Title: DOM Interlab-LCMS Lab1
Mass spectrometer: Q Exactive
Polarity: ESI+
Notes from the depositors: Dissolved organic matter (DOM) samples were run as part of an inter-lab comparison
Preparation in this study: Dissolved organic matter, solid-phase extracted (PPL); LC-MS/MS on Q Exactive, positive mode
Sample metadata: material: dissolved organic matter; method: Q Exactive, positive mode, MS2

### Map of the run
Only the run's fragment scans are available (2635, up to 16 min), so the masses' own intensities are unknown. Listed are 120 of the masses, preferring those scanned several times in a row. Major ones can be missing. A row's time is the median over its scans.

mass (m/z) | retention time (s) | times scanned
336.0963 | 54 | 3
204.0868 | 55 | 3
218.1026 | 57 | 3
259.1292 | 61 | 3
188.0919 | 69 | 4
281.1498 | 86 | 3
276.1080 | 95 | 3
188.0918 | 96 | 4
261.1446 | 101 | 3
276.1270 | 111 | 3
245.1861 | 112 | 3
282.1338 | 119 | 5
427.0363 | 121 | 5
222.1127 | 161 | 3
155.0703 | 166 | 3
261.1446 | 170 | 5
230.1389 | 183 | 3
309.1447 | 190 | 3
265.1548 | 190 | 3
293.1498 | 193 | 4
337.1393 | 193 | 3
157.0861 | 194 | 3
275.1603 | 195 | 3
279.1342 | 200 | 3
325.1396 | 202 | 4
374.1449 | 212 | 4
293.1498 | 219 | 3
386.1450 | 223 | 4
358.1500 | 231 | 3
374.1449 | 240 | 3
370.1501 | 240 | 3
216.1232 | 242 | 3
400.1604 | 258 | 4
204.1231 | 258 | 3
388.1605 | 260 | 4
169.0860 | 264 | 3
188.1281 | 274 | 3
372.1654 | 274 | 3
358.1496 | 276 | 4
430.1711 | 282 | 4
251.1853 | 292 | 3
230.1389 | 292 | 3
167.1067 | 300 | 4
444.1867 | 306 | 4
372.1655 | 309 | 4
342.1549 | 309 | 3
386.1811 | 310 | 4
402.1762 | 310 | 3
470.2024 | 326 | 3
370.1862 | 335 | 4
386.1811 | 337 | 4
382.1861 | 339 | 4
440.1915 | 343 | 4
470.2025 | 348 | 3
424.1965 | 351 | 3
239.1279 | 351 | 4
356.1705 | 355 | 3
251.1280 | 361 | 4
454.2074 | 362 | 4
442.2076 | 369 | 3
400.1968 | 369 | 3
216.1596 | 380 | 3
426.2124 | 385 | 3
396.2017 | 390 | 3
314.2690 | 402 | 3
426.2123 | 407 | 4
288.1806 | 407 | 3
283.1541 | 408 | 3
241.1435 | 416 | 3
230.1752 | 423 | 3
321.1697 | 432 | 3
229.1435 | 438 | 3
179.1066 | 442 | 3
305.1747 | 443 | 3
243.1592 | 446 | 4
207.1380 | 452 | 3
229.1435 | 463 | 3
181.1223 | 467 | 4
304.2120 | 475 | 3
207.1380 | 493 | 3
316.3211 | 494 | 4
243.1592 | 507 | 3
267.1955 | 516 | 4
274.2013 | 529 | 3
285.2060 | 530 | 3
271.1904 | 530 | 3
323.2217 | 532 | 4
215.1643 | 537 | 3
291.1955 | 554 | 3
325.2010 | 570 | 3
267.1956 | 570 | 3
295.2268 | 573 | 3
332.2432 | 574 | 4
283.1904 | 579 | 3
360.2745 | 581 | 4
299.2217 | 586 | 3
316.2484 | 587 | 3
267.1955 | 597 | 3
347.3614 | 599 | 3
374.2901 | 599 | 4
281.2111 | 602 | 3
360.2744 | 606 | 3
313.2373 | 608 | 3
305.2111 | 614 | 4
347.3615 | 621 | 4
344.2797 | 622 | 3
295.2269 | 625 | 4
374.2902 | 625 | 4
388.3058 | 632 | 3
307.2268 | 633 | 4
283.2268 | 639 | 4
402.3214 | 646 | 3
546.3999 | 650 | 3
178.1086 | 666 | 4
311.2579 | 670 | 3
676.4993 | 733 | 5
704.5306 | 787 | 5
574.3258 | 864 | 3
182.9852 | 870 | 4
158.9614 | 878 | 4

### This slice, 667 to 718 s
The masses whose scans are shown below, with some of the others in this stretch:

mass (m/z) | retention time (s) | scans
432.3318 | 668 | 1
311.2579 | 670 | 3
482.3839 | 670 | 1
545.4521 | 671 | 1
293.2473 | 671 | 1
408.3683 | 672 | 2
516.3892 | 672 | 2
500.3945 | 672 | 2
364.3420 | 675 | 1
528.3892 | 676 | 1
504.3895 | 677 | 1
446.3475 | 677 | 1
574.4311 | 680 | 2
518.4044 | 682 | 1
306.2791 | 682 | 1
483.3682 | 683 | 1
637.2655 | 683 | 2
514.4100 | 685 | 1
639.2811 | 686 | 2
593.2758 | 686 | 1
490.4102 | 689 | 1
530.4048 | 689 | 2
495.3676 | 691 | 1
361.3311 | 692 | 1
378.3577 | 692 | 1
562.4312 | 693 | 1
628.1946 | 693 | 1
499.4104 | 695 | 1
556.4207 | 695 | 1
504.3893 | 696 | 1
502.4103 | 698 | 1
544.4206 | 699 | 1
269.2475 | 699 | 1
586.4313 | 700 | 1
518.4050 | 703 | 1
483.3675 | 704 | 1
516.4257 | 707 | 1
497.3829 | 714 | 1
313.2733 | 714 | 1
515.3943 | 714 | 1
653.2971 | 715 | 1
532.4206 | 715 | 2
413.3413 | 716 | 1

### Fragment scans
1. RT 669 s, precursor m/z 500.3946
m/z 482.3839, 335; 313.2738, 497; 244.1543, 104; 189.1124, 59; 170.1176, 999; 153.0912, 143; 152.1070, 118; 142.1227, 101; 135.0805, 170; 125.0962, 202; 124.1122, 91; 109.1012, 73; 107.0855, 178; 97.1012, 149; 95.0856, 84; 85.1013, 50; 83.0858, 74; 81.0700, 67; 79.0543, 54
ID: Ion C28H54NO6+, likely [M+H]+ of C28H53NO6; structure open. Confidence 1.00. Likely class: Glycerolipids.
Peak assignments:
- 79.0543 C6H7+
- 81.0700 C6H9+
- 83.0858 C6H11+
- 85.1013 C6H13+
- 95.0856 C7H11+
- 97.1012 C7H13+
- 107.0855 C8H11+
- 109.1012 C8H13+
- 124.1122 C8H14N+
- 125.0962 C8H13O+
- 135.0805 C9H11O+
- 142.1227 C8H16NO+
- 152.1070 C9H14NO+
- 153.0912 C9H13O2+
- 170.1176 C9H16NO2+
- 189.1124 C9H17O4+
- 244.1543 C12H22NO4+
- 313.2738 C19H37O3+
- 482.3839 C28H52NO5+ loss of H2O

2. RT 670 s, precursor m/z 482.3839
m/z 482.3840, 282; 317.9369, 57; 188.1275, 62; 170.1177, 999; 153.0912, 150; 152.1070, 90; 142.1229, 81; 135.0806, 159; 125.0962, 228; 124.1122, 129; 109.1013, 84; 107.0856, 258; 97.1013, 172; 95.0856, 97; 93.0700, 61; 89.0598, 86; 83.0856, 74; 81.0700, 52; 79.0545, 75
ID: Comes out with scan 1, and together they fit one molecule, C28H53NO6, as [M+H]+ there and [M+H-H2O]+ here. The ion is then C28H52NO5+.
Peak assignments:
- 79.0545 C6H7+
- 81.0700 C6H9+
- 83.0856 C6H11+
- 93.0700 C7H9+
- 95.0856 C7H11+
- 97.1013 C7H13+
- 107.0856 C8H11+
- 109.1013 C8H13+
- 124.1122 C8H14N+
- 125.0962 C8H13O+
- 135.0806 C9H11O+
- 142.1229 C8H16NO+
- 152.1070 C9H14NO+
- 153.0912 C9H13O2+
- 170.1177 C9H16NO2+
- 188.1275 C9H18NO3+
- 482.3840 C28H52NO5+ (precursor)

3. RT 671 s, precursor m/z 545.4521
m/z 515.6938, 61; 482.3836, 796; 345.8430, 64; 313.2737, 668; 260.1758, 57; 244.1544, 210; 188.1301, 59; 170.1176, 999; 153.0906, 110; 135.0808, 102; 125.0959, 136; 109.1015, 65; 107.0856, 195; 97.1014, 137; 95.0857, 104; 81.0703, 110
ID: Ion C30H61N2O6+, likely [M+NH4]+ of C30H57NO6; structure open. Confidence 0.96. Likely class: Glycerolipids.
Structure candidates for C30H57NO6 [M+NH4]+, most likely first:
- CCCCCCCCCCCCCCCCCC(=O)OC(CO)COC(=O)CCCCCCCC(N)=O (in silico): 9%
- CCCCCCCCCCCCCCCCCC(=O)OCC(CO)OC(=O)CCCCCCCC(N)=O (in silico): 6%
- other: 85%
Peak assignments:
- 81.0703 C6H9+
- 95.0857 C7H11+
- 97.1014 C7H13+
- 107.0856 C8H11+
- 109.1015 C8H13+
- 125.0959 C8H13O+
- 135.0808 C9H11O+
- 153.0906 C9H13O2+
- 170.1176 C9H16NO2+
- 244.1544 C12H22NO4+
- 313.2737 C19H37O3+
- 482.3836 C28H52NO5+

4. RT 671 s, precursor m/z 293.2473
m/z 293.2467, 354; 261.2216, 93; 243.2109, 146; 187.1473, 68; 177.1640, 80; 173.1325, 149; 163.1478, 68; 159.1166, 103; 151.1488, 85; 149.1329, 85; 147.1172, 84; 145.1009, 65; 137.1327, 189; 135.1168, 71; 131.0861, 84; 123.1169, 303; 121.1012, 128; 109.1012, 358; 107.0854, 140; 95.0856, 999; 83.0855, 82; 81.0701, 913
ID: Ion formula C19H33O2+; adduct and structure open. Confidence 1.00. Likely class: Fatty Acyls.
Peak assignments:
- 81.0701 C6H9+
- 83.0855 C6H11+
- 95.0856 C7H11+
- 107.0854 C8H11+
- 109.1012 C8H13+
- 123.1169 C9H15+
- 131.0861 C10H11+
- 135.1168 C10H15+
- 137.1327 C10H17+
- 145.1009 C11H13+
- 147.1172 C11H15+
- 149.1329 C11H17+
- 151.1488 C11H19+
- 159.1166 C12H15+
- 163.1478 C12H19+
- 177.1640 C13H21+
- 243.2109 C18H27+
- 261.2216 C18H29O+ loss of CH4O
- 293.2467 C19H33O2+ (precursor)

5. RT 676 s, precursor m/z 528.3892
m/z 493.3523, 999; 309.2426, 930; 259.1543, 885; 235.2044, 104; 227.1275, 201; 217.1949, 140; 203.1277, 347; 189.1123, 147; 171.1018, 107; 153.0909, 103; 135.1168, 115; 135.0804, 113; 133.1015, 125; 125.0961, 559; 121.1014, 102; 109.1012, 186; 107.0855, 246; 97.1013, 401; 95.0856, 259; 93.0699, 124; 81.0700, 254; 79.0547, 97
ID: Ion C29H54NO7+, likely [M+NH4]+ of C29H50O7; structure open. Confidence 0.99.
Structure candidates for C29H50O7 [M+NH4]+, most likely first:
- CCCC=CCC=CCCCCCCCC(=O)OC(CO)COC(=O)CCCCCCCC(=O)OC (in silico): 10%
- CCCC=CCC=CCCCCCCCC(=O)OCC(CO)OC(=O)CCCCCCCC(=O)OC (in silico): 3%
- other: 87%
Peak assignments:
- 79.0547 C6H7+
- 81.0700 C6H9+
- 93.0699 C7H9+
- 95.0856 C7H11+
- 97.1013 C7H13+
- 107.0855 C8H11+
- 109.1012 C8H13+
- 125.0961 C8H13O+
- 133.1015 C10H13+
- 135.0804 C9H11O+
- 135.1168 C10H15+
- 153.0909 C9H13O2+
- 171.1018 C9H15O3+
- 189.1123 C9H17O4+
- 203.1277 C10H19O4+
- 217.1949 C16H25+
- 227.1275 C12H19O4+
- 259.1543 C13H23O5+
- 309.2426 C19H33O3+
- 493.3523 C29H49O6+ loss of H2O + NH3

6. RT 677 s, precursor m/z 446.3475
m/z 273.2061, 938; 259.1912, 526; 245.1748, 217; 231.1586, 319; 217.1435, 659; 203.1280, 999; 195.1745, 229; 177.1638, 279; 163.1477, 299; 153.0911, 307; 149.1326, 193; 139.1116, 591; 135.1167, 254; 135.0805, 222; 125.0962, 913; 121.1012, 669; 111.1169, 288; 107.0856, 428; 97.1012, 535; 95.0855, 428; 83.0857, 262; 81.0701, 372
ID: Ion C24H48NO6+, likely [M+NH4]+ of C24H44O6; structure open. Confidence 0.97. Likely class: Fatty Acyls.
Structure candidates for C24H44O6 [M+NH4]+, most likely first:
- O=C(O)CCCCCCCCCCCCCOC(=O)CCCCCCCCC(=O)O (in silico): 12%
- other: 88%
Peak assignments:
- 81.0701 C6H9+
- 83.0857 C6H11+
- 95.0855 C7H11+
- 97.1012 C7H13+
- 107.0856 C8H11+
- 111.1169 C8H15+
- 125.0962 C8H13O+
- 135.0805 C9H11O+
- 135.1167 C10H15+
- 139.1116 C9H15O+
- 149.1326 C11H17+
- 153.0911 C9H13O2+
- 163.1477 C12H19+
- 177.1638 C13H21+
- 195.1745 C13H23O+
- 203.1280 C10H19O4+
- 217.1435 C11H21O4+
- 231.1586 C12H23O4+
- 245.1748 C13H25O4+
- 259.1912 C14H27O4+
- 273.2061 C15H29O4+

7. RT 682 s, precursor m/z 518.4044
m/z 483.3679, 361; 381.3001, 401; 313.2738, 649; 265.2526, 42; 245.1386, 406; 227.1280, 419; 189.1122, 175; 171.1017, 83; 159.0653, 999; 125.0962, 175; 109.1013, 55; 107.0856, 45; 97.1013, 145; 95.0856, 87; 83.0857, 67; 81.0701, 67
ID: Ion C28H56NO7+, likely [M+NH4]+ of C28H52O7; structure open. Confidence 0.97.
Peak assignments:
- 81.0701 C6H9+
- 83.0857 C6H11+
- 95.0856 C7H11+
- 97.1013 C7H13+
- 107.0856 C8H11+
- 109.1013 C8H13+
- 125.0962 C8H13O+
- 159.0653 C7H11O4+
- 171.1017 C9H15O3+
- 189.1122 C9H17O4+
- 227.1280 C12H19O4+
- 245.1386 C12H21O5+
- 265.2526 C18H33O+
- 313.2738 C19H37O3+
- 483.3679 C28H51O6+ loss of H2O + NH3

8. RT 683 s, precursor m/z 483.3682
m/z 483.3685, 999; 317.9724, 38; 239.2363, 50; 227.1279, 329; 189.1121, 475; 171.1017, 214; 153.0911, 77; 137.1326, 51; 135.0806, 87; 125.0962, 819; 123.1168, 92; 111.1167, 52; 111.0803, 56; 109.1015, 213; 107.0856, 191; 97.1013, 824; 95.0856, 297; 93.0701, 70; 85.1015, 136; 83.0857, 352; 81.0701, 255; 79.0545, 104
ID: Appears at about the same time as scan 7, and the two masses fit one molecule, C28H52O7, as [M+NH4]+ there and [M+H-H2O]+ here. The ion is then C28H51O6+.
Peak assignments:
- 79.0545 C6H7+
- 81.0701 C6H9+
- 83.0857 C6H11+
- 85.1015 C6H13+
- 93.0701 C7H9+
- 95.0856 C7H11+
- 97.1013 C7H13+
- 107.0856 C8H11+
- 109.1015 C8H13+
- 111.0803 C7H11O+
- 111.1167 C8H15+
- 123.1168 C9H15+
- 125.0962 C8H13O+
- 135.0806 C9H11O+
- 137.1326 C10H17+
- 153.0911 C9H13O2+
- 171.1017 C9H15O3+
- 189.1121 C9H17O4+
- 227.1279 C12H19O4+
- 239.2363 C16H31O+
- 483.3685 C28H51O6+ (precursor)

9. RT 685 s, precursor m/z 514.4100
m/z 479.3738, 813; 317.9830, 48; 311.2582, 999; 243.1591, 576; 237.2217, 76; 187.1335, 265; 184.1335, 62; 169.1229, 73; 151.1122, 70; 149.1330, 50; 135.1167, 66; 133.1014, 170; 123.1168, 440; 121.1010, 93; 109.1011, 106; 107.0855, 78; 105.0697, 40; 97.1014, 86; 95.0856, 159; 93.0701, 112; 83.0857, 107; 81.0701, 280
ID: Ion formula C29H56NO6+; adduct and structure open. Confidence 0.99. Likely class: Glycerolipids.
Peak assignments:
- 81.0701 C6H9+
- 83.0857 C6H11+
- 93.0701 C7H9+
- 95.0856 C7H11+
- 97.1014 C7H13+
- 105.0697 C8H9+
- 107.0855 C8H11+
- 109.1011 C8H13+
- 123.1168 C9H15+
- 133.1014 C10H13+
- 135.1167 C10H15+
- 149.1330 C11H17+
- 151.1122 C10H15O+
- 169.1229 C10H17O2+
- 184.1335 C10H18NO2+
- 187.1335 C10H19O3+
- 237.2217 C16H29O+
- 243.1591 C13H23O4+
- 311.2582 C19H35O3+
- 479.3738 C29H51O5+ loss of H2O + NH3

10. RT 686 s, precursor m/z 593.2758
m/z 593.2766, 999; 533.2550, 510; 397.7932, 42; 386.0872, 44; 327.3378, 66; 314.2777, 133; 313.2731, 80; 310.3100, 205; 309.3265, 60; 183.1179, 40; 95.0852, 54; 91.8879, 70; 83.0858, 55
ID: Losses from the precursor: C2H4O2 to 533.2550. Low-mass fragments fit 95.0852 C7H11+, 83.0858 C6H11+.

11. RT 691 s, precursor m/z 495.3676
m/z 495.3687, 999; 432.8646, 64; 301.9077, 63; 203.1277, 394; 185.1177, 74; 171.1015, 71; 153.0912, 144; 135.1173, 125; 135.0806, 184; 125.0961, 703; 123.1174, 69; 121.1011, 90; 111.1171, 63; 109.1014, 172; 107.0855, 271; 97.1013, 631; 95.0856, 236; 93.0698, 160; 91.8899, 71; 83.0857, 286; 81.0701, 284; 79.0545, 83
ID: Tentative composition C29H51O6+. Confidence 0.62.
Peak assignments:
- 79.0545 C6H7+
- 81.0701 C6H9+
- 83.0857 C6H11+
- 93.0698 C7H9+
- 95.0856 C7H11+
- 97.1013 C7H13+
- 107.0855 C8H11+
- 109.1014 C8H13+
- 111.1171 C8H15+
- 123.1174 C9H15+
- 125.0961 C8H13O+
- 135.0806 C9H11O+
- 135.1173 C10H15+
- 153.0912 C9H13O2+
- 171.1015 C9H15O3+
- 185.1177 C10H17O3+
- 203.1277 C10H19O4+
- 495.3687 C29H51O6+ (precursor)

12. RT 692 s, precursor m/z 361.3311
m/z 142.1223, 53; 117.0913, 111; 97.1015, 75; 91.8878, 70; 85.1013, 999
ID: Ion C21H45O4+, likely [M+H]+ of C21H44O4; structure open. Confidence 0.77.
Structure candidates for C21H44O4 [M+H]+, most likely first:
- 1-[1-(1-dodecoxypropan-2-yloxy)propan-2-yloxy]propan-2-ol, CCCCCCCCCCCCOCC(C)OCC(C)OCC(C)O: 13%
- 2-[2-(2-pentadecoxyethoxy)ethoxy]ethanol, CCCCCCCCCCCCCCCOCCOCCOCCO: 7%
- 2-[2-(2-dodecoxypropoxy)propoxy]propan-1-ol, CCCCCCCCCCCCOC(C)COC(C)COC(C)CO: 4%
- other: 76%
Peak assignments:
- 85.1013 C6H13+
- 97.1015 C7H13+
- 117.0913 C6H13O2+

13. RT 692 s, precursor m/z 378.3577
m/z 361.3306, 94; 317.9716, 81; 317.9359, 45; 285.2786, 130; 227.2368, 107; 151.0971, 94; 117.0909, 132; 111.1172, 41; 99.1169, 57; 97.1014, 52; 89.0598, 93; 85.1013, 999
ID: Elutes with scan 12, and the two masses fit one molecule, C21H44O4, as [M+H]+ there and [M+NH4]+ here. Tentatively 1-[1-(1-dodecoxypropan-2-yloxy)propan-2-yloxy]propan-2-ol, CCCCCCCCCCCCOCC(C)OCC(C)OCC(C)O or a related isomer (C21H44O4, [M+NH4]+). Confidence 0.55. Likely class: Organooxygen compounds.
Peak assignments:
- 85.1013 C6H13+
- 97.1014 C7H13+
- 99.1169 C7H15+
- 111.1172 C8H15+
- 117.0909 C6H13O2+
- 151.0971 C6H15O4+
- 285.2786 C18H37O2+
- 361.3306 C21H45O4+ loss of NH3

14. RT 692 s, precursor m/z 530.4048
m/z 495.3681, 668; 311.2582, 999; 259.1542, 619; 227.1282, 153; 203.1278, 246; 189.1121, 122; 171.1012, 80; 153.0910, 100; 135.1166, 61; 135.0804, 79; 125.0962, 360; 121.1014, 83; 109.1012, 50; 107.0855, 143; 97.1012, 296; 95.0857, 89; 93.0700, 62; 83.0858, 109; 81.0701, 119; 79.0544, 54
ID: Ion C29H56NO7+, likely [M+NH4]+ of C29H52O7; structure open. Confidence 1.00. Likely class: Glycerolipids.
Peak assignments:
- 79.0544 C6H7+
- 81.0701 C6H9+
- 83.0858 C6H11+
- 93.0700 C7H9+
- 95.0857 C7H11+
- 97.1012 C7H13+
- 107.0855 C8H11+
- 109.1012 C8H13+
- 125.0962 C8H13O+
- 135.0804 C9H11O+
- 135.1166 C10H15+
- 153.0910 C9H13O2+
- 171.1012 C9H15O3+
- 189.1121 C9H17O4+
- 203.1278 C10H19O4+
- 227.1282 C12H19O4+
- 259.1542 C13H23O5+
- 311.2582 C19H35O3+
- 495.3681 C29H51O6+ loss of H2O + NH3

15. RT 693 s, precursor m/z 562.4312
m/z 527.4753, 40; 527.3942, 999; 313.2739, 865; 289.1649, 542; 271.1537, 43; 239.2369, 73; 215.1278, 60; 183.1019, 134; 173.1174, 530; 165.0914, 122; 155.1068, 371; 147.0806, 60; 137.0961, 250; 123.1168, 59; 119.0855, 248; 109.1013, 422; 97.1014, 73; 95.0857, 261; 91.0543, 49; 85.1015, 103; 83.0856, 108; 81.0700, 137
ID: Ion C30H60NO8+, likely [M+NH4]+ of C30H56O8; structure open. Confidence 1.00.
Peak assignments:
- 81.0700 C6H9+
- 83.0856 C6H11+
- 85.1015 C6H13+
- 91.0543 C7H7+
- 95.0857 C7H11+
- 97.1014 C7H13+
- 109.1013 C8H13+
- 119.0855 C9H11+
- 123.1168 C9H15+
- 137.0961 C9H13O+
- 147.0806 C10H11O+
- 155.1068 C9H15O2+
- 165.0914 C10H13O2+
- 173.1174 C9H17O3+
- 183.1019 C10H15O3+
- 215.1278 C11H19O4+
- 239.2369 C16H31O+
- 271.1537 C14H23O5+
- 289.1649 C14H25O6+
- 313.2739 C19H37O3+
- 527.3942 C30H55O7+ loss of H2O + NH3

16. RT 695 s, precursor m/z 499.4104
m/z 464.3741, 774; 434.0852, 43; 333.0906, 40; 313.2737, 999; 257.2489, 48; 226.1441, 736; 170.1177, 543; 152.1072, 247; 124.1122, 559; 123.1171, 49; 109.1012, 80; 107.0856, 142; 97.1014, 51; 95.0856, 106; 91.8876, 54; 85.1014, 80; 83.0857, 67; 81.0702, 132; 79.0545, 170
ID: Tentative composition C28H55N2O5+. Confidence 0.51.
Peak assignments:
- 79.0545 C6H7+
- 81.0702 C6H9+
- 83.0857 C6H11+
- 85.1014 C6H13+
- 95.0856 C7H11+
- 97.1014 C7H13+
- 107.0856 C8H11+
- 109.1012 C8H13+
- 123.1171 C9H15+
- 124.1122 C8H14N+
- 152.1072 C9H14NO+
- 170.1177 C9H16NO2+
- 226.1441 C12H20NO3+
- 313.2737 C19H37O3+
- 464.3741 C28H50NO4+ loss of H2O + NH3

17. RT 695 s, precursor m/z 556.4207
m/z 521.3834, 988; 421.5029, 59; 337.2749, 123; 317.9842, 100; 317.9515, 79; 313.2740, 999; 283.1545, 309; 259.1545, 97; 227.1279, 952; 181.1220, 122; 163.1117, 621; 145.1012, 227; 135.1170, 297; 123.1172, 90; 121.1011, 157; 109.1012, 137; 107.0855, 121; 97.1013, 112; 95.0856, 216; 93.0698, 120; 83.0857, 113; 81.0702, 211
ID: Ion C31H58NO7+, likely [M+NH4]+ of C31H54O7; structure open. Confidence 0.97. Likely class: Glycerolipids.
Peak assignments:
- 81.0702 C6H9+
- 83.0857 C6H11+
- 93.0698 C7H9+
- 95.0856 C7H11+
- 97.1013 C7H13+
- 107.0855 C8H11+
- 109.1012 C8H13+
- 123.1172 C9H15+
- 135.1170 C10H15+
- 145.1012 C11H13+
- 163.1117 C11H15O+
- 181.1220 C11H17O2+
- 227.1279 C12H19O4+
- 259.1545 C13H23O5+
- 283.1545 C15H23O5+
- 313.2740 C19H37O3+
- 337.2749 C21H37O3+
- 521.3834 C31H53O6+ loss of H2O + NH3

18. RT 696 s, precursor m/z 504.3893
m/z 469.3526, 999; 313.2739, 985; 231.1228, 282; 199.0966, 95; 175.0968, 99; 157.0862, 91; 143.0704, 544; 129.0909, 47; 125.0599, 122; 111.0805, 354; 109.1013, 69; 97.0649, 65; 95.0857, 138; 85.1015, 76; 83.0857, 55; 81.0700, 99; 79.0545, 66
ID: Ion C27H54NO7+, likely [M+NH4]+ of C27H50O7; structure open. Confidence 1.00. Likely class: Glycerolipids.
Peak assignments:
- 79.0545 C6H7+
- 81.0700 C6H9+
- 83.0857 C6H11+
- 85.1015 C6H13+
- 95.0857 C7H11+
- 97.0649 C6H9O+
- 109.1013 C8H13+
- 111.0805 C7H11O+
- 125.0599 C7H9O2+
- 129.0909 C7H13O2+
- 143.0704 C7H11O3+
- 157.0862 C8H13O3+
- 175.0968 C8H15O4+
- 199.0966 C10H15O4+
- 231.1228 C11H19O5+
- 313.2739 C19H37O3+
- 469.3526 C27H49O6+ loss of H2O + NH3

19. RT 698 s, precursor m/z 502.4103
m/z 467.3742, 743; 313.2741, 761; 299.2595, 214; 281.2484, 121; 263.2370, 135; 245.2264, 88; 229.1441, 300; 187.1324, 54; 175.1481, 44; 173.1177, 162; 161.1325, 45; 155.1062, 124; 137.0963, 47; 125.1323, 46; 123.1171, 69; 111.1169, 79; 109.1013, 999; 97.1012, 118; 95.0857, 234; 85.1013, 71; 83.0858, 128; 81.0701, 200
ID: Tentative composition C28H56NO6+.
Peak assignments:
- 81.0701 C6H9+
- 83.0858 C6H11+
- 85.1013 C6H13+
- 95.0857 C7H11+
- 97.1012 C7H13+
- 109.1013 C8H13+
- 111.1169 C8H15+
- 123.1171 C9H15+
- 125.1323 C9H17+
- 137.0963 C9H13O+
- 155.1062 C9H15O2+
- 161.1325 C12H17+
- 173.1177 C9H17O3+
- 175.1481 C13H19+
- 187.1324 C10H19O3+
- 229.1441 C12H21O4+
- 245.2264 C18H29+
- 263.2370 C18H31O+
- 281.2484 C18H33O2+
- 313.2741 C19H37O3+
- 467.3742 C28H51O5+ loss of H2O + NH3

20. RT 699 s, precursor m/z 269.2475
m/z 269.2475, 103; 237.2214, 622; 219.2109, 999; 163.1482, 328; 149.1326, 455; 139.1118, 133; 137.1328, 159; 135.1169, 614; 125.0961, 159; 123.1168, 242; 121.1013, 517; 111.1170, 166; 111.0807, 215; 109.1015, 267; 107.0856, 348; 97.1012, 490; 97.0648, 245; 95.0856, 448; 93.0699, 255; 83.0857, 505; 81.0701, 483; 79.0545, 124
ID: Ion formula C17H33O2+; adduct and structure open. Confidence 1.00. Likely class: Fatty Acyls.
Structure candidates for C17H34O3 [M+H-H2O]+, most likely first:
- methyl 7-hydroxyhexadecanoate, CCCCCCCCCC(O)CCCCCC(=O)OC: 7%
- methyl 10-hydroxyhexadecanoate, CCCCCCC(O)CCCCCCCCC(=O)OC: 7%
- methyl 8-hydroxyhexadecanoate, CCCCCCCCC(O)CCCCCCC(=O)OC: 6%
- methyl 6-hydroxyhexadecanoate, CCCCCCCCCCC(O)CCCCC(=O)OC: 5%
- methyl 9-hydroxyhexadecanoate, CCCCCCCC(O)CCCCCCCC(=O)OC: 3%
- other: 72%
Peak assignments:
- 79.0545 C6H7+
- 81.0701 C6H9+
- 83.0857 C6H11+
- 93.0699 C7H9+
- 95.0856 C7H11+
- 97.0648 C6H9O+
- 97.1012 C7H13+
- 107.0856 C8H11+
- 109.1015 C8H13+
- 111.0807 C7H11O+
- 111.1170 C8H15+
- 123.1168 C9H15+
- 125.0961 C8H13O+
- 135.1169 C10H15+
- 137.1328 C10H17+
- 139.1118 C9H15O+
- 219.2109 C16H27+
- 237.2214 C16H29O+ loss of CH4O
- 269.2475 C17H33O2+ (precursor)

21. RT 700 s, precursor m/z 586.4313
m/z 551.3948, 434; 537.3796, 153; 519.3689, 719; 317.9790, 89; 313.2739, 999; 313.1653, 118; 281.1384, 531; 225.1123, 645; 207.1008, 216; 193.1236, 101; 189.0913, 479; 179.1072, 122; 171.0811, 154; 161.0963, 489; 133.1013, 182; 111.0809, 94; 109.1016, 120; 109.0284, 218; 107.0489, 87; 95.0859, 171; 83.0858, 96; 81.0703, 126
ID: Ion C32H60NO8+, likely [M+NH4]+ of C32H56O8; structure open. Confidence 0.99. Likely class: Glycerolipids.
Peak assignments:
- 81.0703 C6H9+
- 83.0858 C6H11+
- 95.0859 C7H11+
- 107.0489 C7H7O+
- 109.0284 C6H5O2+
- 109.1016 C8H13+
- 111.0809 C7H11O+
- 133.1013 C10H13+
- 161.0963 C11H13O+
- 171.0811 C12H11O+
- 179.1072 C11H15O2+
- 189.0913 C12H13O2+
- 207.1008 C12H15O3+
- 225.1123 C12H17O4+
- 281.1384 C15H21O5+
- 313.1653 C16H25O6+
- 313.2739 C19H37O3+
- 519.3689 C31H51O6+
- 537.3796 C31H53O7+
- 551.3948 C32H55O7+ loss of H2O + NH3

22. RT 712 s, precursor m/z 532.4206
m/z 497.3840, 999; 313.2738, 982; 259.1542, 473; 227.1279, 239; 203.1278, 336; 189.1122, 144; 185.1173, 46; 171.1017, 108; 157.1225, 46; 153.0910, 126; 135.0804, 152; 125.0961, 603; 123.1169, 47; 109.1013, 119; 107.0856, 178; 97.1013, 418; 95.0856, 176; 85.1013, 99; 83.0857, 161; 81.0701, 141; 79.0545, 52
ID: Ion C29H58NO7+, likely [M+NH4]+ of C29H54O7; structure open. Confidence 1.00. Likely class: Glycerolipids.
Structure candidates for C29H54O7 [M+NH4]+, most likely first:
- CCCCCCCCCCCCCCCC(=O)OCC(CO)OC(=O)CCCCCCCC(=O)OC (in silico): 5%
- CCCCCCCCCCCCCCCC(=O)OC(CO)COC(=O)CCCCCCCC(=O)OC (in silico): 5%
- other: 90%
Peak assignments:
- 79.0545 C6H7+
- 81.0701 C6H9+
- 83.0857 C6H11+
- 85.1013 C6H13+
- 95.0856 C7H11+
- 97.1013 C7H13+
- 107.0856 C8H11+
- 109.1013 C8H13+
- 123.1169 C9H15+
- 125.0961 C8H13O+
- 135.0804 C9H11O+
- 153.0910 C9H13O2+
- 157.1225 C9H17O2+
- 171.1017 C9H15O3+
- 185.1173 C10H17O3+
- 189.1122 C9H17O4+
- 203.1278 C10H19O4+
- 227.1279 C12H19O4+
- 259.1542 C13H23O5+
- 313.2738 C19H37O3+
- 497.3840 C29H53O6+ loss of H2O + NH3

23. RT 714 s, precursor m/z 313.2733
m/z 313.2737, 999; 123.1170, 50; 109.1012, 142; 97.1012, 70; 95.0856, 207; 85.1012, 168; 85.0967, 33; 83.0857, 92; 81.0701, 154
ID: Ion formula C19H37O3+; adduct and structure open. Confidence 1.00.
Peak assignments:
- 81.0701 C6H9+
- 83.0857 C6H11+
- 85.1012 C6H13+
- 95.0856 C7H11+
- 97.1012 C7H13+
- 109.1012 C8H13+
- 123.1170 C9H15+
- 313.2737 C19H37O3+ (precursor)

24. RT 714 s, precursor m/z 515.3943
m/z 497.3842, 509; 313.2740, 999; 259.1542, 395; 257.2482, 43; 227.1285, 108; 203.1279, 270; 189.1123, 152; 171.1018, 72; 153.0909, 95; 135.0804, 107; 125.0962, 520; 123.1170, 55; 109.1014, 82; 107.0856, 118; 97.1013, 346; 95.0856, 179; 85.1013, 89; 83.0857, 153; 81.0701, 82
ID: Elutes with scan 22, and together they fit one molecule, C29H54O7, as [M+NH4]+ there and [M+H]+ here. So this ion is probably C29H55O7+.
Structure candidates for C29H54O7 [M+H]+, most likely first:
- CCCCCCCCCCCCCCCC(=O)OCC(CO)OC(=O)CCCCCCCC(=O)OC (in silico): 6%
- CCCCCCCCCCCCCCCC(=O)OC(CO)COC(=O)CCCCCCCC(=O)OC (in silico): 5%
- other: 89%
Peak assignments:
- 81.0701 C6H9+
- 83.0857 C6H11+
- 85.1013 C6H13+
- 95.0856 C7H11+
- 97.1013 C7H13+
- 107.0856 C8H11+
- 109.1014 C8H13+
- 123.1170 C9H15+
- 125.0962 C8H13O+
- 135.0804 C9H11O+
- 153.0909 C9H13O2+
- 171.1018 C9H15O3+
- 189.1123 C9H17O4+
- 203.1279 C10H19O4+
- 227.1285 C12H19O4+
- 257.2482 C16H33O2+
- 259.1542 C13H23O5+
- 313.2740 C19H37O3+
- 497.3842 C29H53O6+ loss of H2O

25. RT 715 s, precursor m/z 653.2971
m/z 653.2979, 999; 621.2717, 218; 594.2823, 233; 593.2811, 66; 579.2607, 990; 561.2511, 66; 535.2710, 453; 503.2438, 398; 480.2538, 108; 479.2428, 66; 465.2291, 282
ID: Ion C37H41N4O7+, likely [M+H]+ of C37H40N4O7; structure open. Confidence 0.96. Likely class: Tetrapyrroles and derivatives.
Structure candidates for C37H40N4O7 [M+H]+, most likely first:
- C=Cc1c(C)c2cc3nc(c4c5nc(cc6[nH]c(cc1[nH]2)c(C)c6CC)C(C)=C5C(=O)OC4(OC)C(=O)OC)C(CCC(=O)OC)C3C: 30%
- C=Cc1c2[nH]c(c1C)C=C1N=C(C(=C(O)C(=O)OC)C3=NC(=CC4=NC(=C2)C(C)=C4CC)C(C)=C3C(=O)OC)C(CCC(=O)OC)C1C: 24%
- CCC1=C(C=O)c2cc3[nH]c(cc4nc(c5c6[nH]c(cc1n2)c(C)c6C(=O)C5(OC)C(=O)OC)C(CCC(=O)OC)C4C)c(C)c3CC (in silico): 3%
- other: 43%
Peak assignments:
- 465.2291 C29H29N4O2+
- 479.2428 C29H35O6+
- 480.2538 C32H34NO3+
- 561.2511 C34H33N4O4+ loss of C3H8O3
- 579.2607 C34H35N4O5+ loss of C3H6O2
- 621.2717 C36H37N4O6+ loss of CH4O
- 653.2979 C37H41N4O7+ (precursor)

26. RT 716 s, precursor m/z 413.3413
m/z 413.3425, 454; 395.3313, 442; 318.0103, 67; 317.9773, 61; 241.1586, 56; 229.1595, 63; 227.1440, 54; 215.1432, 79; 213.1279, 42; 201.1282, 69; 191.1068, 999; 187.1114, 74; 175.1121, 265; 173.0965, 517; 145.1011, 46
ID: Ion C28H45O2+, likely [M+H]+ of C28H44O2; structure open. Confidence 0.96. Likely class: Steroids and steroid derivatives.
Structure candidates for C28H44O2 [M+H]+, most likely first:
- CC(C)C(C)CCC(C)C1CCC2C3=C(CCC21C)C1(C)CCC(O)CC1=CC3=O (in silico): 20%
- other: 80%
Peak assignments:
- 145.1011 C11H13+
- 173.0965 C12H13O+
- 175.1121 C12H15O+
- 187.1114 C13H15O+
- 191.1068 C12H15O2+
- 201.1282 C14H17O+
- 213.1279 C15H17O+
- 215.1432 C15H19O+
- 227.1440 C16H19O+
- 229.1595 C16H21O+
- 241.1586 C17H21O+
- 395.3313 C28H43O+ loss of H2O
- 413.3425 C28H45O2+ (precursor)

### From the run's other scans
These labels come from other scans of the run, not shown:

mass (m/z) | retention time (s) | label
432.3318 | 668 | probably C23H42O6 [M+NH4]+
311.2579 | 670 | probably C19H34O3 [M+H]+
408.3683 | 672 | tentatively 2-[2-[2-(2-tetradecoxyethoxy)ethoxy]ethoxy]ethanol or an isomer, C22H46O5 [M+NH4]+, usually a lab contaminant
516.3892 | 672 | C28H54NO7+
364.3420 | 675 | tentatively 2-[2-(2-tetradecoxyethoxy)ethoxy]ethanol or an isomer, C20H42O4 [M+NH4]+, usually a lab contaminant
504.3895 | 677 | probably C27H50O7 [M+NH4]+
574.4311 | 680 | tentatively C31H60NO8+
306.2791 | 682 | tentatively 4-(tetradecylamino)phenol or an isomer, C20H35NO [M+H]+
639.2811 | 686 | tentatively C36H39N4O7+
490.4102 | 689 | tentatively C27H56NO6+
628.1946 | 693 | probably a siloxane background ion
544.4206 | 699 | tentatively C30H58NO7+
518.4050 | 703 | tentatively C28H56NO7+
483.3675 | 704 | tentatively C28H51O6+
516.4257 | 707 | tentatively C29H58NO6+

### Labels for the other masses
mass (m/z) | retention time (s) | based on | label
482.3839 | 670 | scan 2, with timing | probably [M+H-H2O]+ of the molecule that gives 500.3945 (C28H53NO6)
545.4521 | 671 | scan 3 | probably C30H57NO6 [M+NH4]+
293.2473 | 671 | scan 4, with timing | probably [M+H-H2O]+ of the molecule that gives 311.2579 (C19H34O3)
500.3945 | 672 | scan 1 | probably C28H53NO6 [M+H]+
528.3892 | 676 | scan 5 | probably C29H50O7 [M+NH4]+
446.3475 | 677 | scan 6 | probably C24H44O6 [M+NH4]+
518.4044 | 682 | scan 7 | probably C28H52O7 [M+NH4]+
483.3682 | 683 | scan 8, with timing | probably [M+H-H2O]+ of the molecule that gives 518.4044 (C28H52O7)
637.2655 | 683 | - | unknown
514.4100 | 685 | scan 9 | C29H56NO6+
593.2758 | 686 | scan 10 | unknown
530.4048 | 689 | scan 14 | probably C29H52O7 [M+NH4]+
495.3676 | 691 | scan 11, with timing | probably [M+H-H2O]+ of the molecule that gives 530.4048 (C29H52O7)
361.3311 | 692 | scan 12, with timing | probably [M+H]+ of the molecule that gives 378.3577 (C21H44O4), usually a lab contaminant
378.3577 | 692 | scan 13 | tentatively 1-[1-(1-dodecoxypropan-2-yloxy)propan-2-yloxy]propan-2-ol or an isomer, C21H44O4 [M+NH4]+, usually a lab contaminant
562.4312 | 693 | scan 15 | probably C30H56O8 [M+NH4]+
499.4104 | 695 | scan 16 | tentatively C28H55N2O5+
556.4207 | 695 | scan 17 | probably C31H54O7 [M+NH4]+
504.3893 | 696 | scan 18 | probably C27H50O7 [M+NH4]+
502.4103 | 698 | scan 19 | tentatively C28H56NO6+
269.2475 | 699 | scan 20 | C17H33O2+
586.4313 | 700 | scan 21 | probably C32H56O8 [M+NH4]+
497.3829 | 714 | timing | probably [M+H-H2O]+ of the molecule that gives 515.3943 (C29H54O7)
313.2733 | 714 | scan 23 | C19H37O3+
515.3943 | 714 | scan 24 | probably C29H54O7 [M+H]+
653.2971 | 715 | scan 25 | probably C37H40N4O7 [M+H]+
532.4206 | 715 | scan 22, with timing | probably [M+NH4]+ of the molecule that gives 515.3943 (C29H54O7)
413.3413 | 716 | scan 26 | probably C28H44O2 [M+H]+

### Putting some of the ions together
- At 670 s, 2 masses probably come from one molecule, C19H34O3: 311.2579 [M+H]+ and 293.2473 [M+H-H2O]+.
- At 672 s, 2 masses probably come from one molecule, C28H53NO6: 500.3945 [M+H]+ and 482.3839 [M+H-H2O]+.
- At 682 s, 2 masses probably come from one molecule, C28H52O7: 518.4044 [M+NH4]+ and 483.3682 [M+H-H2O]+.
- At 689 s, 2 masses probably come from one molecule, C29H52O7: 530.4048 [M+NH4]+ and 495.3676 [M+H-H2O]+.
- At 692 s, 2 masses probably come from one molecule, tentatively 1-[1-(1-dodecoxypropan-2-yloxy)propan-2-yloxy]propan-2-ol or an isomer (C21H44O4), usually a lab contaminant: 378.3577 [M+NH4]+ and 361.3311 [M+H]+.
- At 714 s, 3 masses probably come from one molecule, C29H54O7: 515.3943 [M+H]+, 532.4206 [M+NH4]+ and 497.3829 [M+H-H2O]+.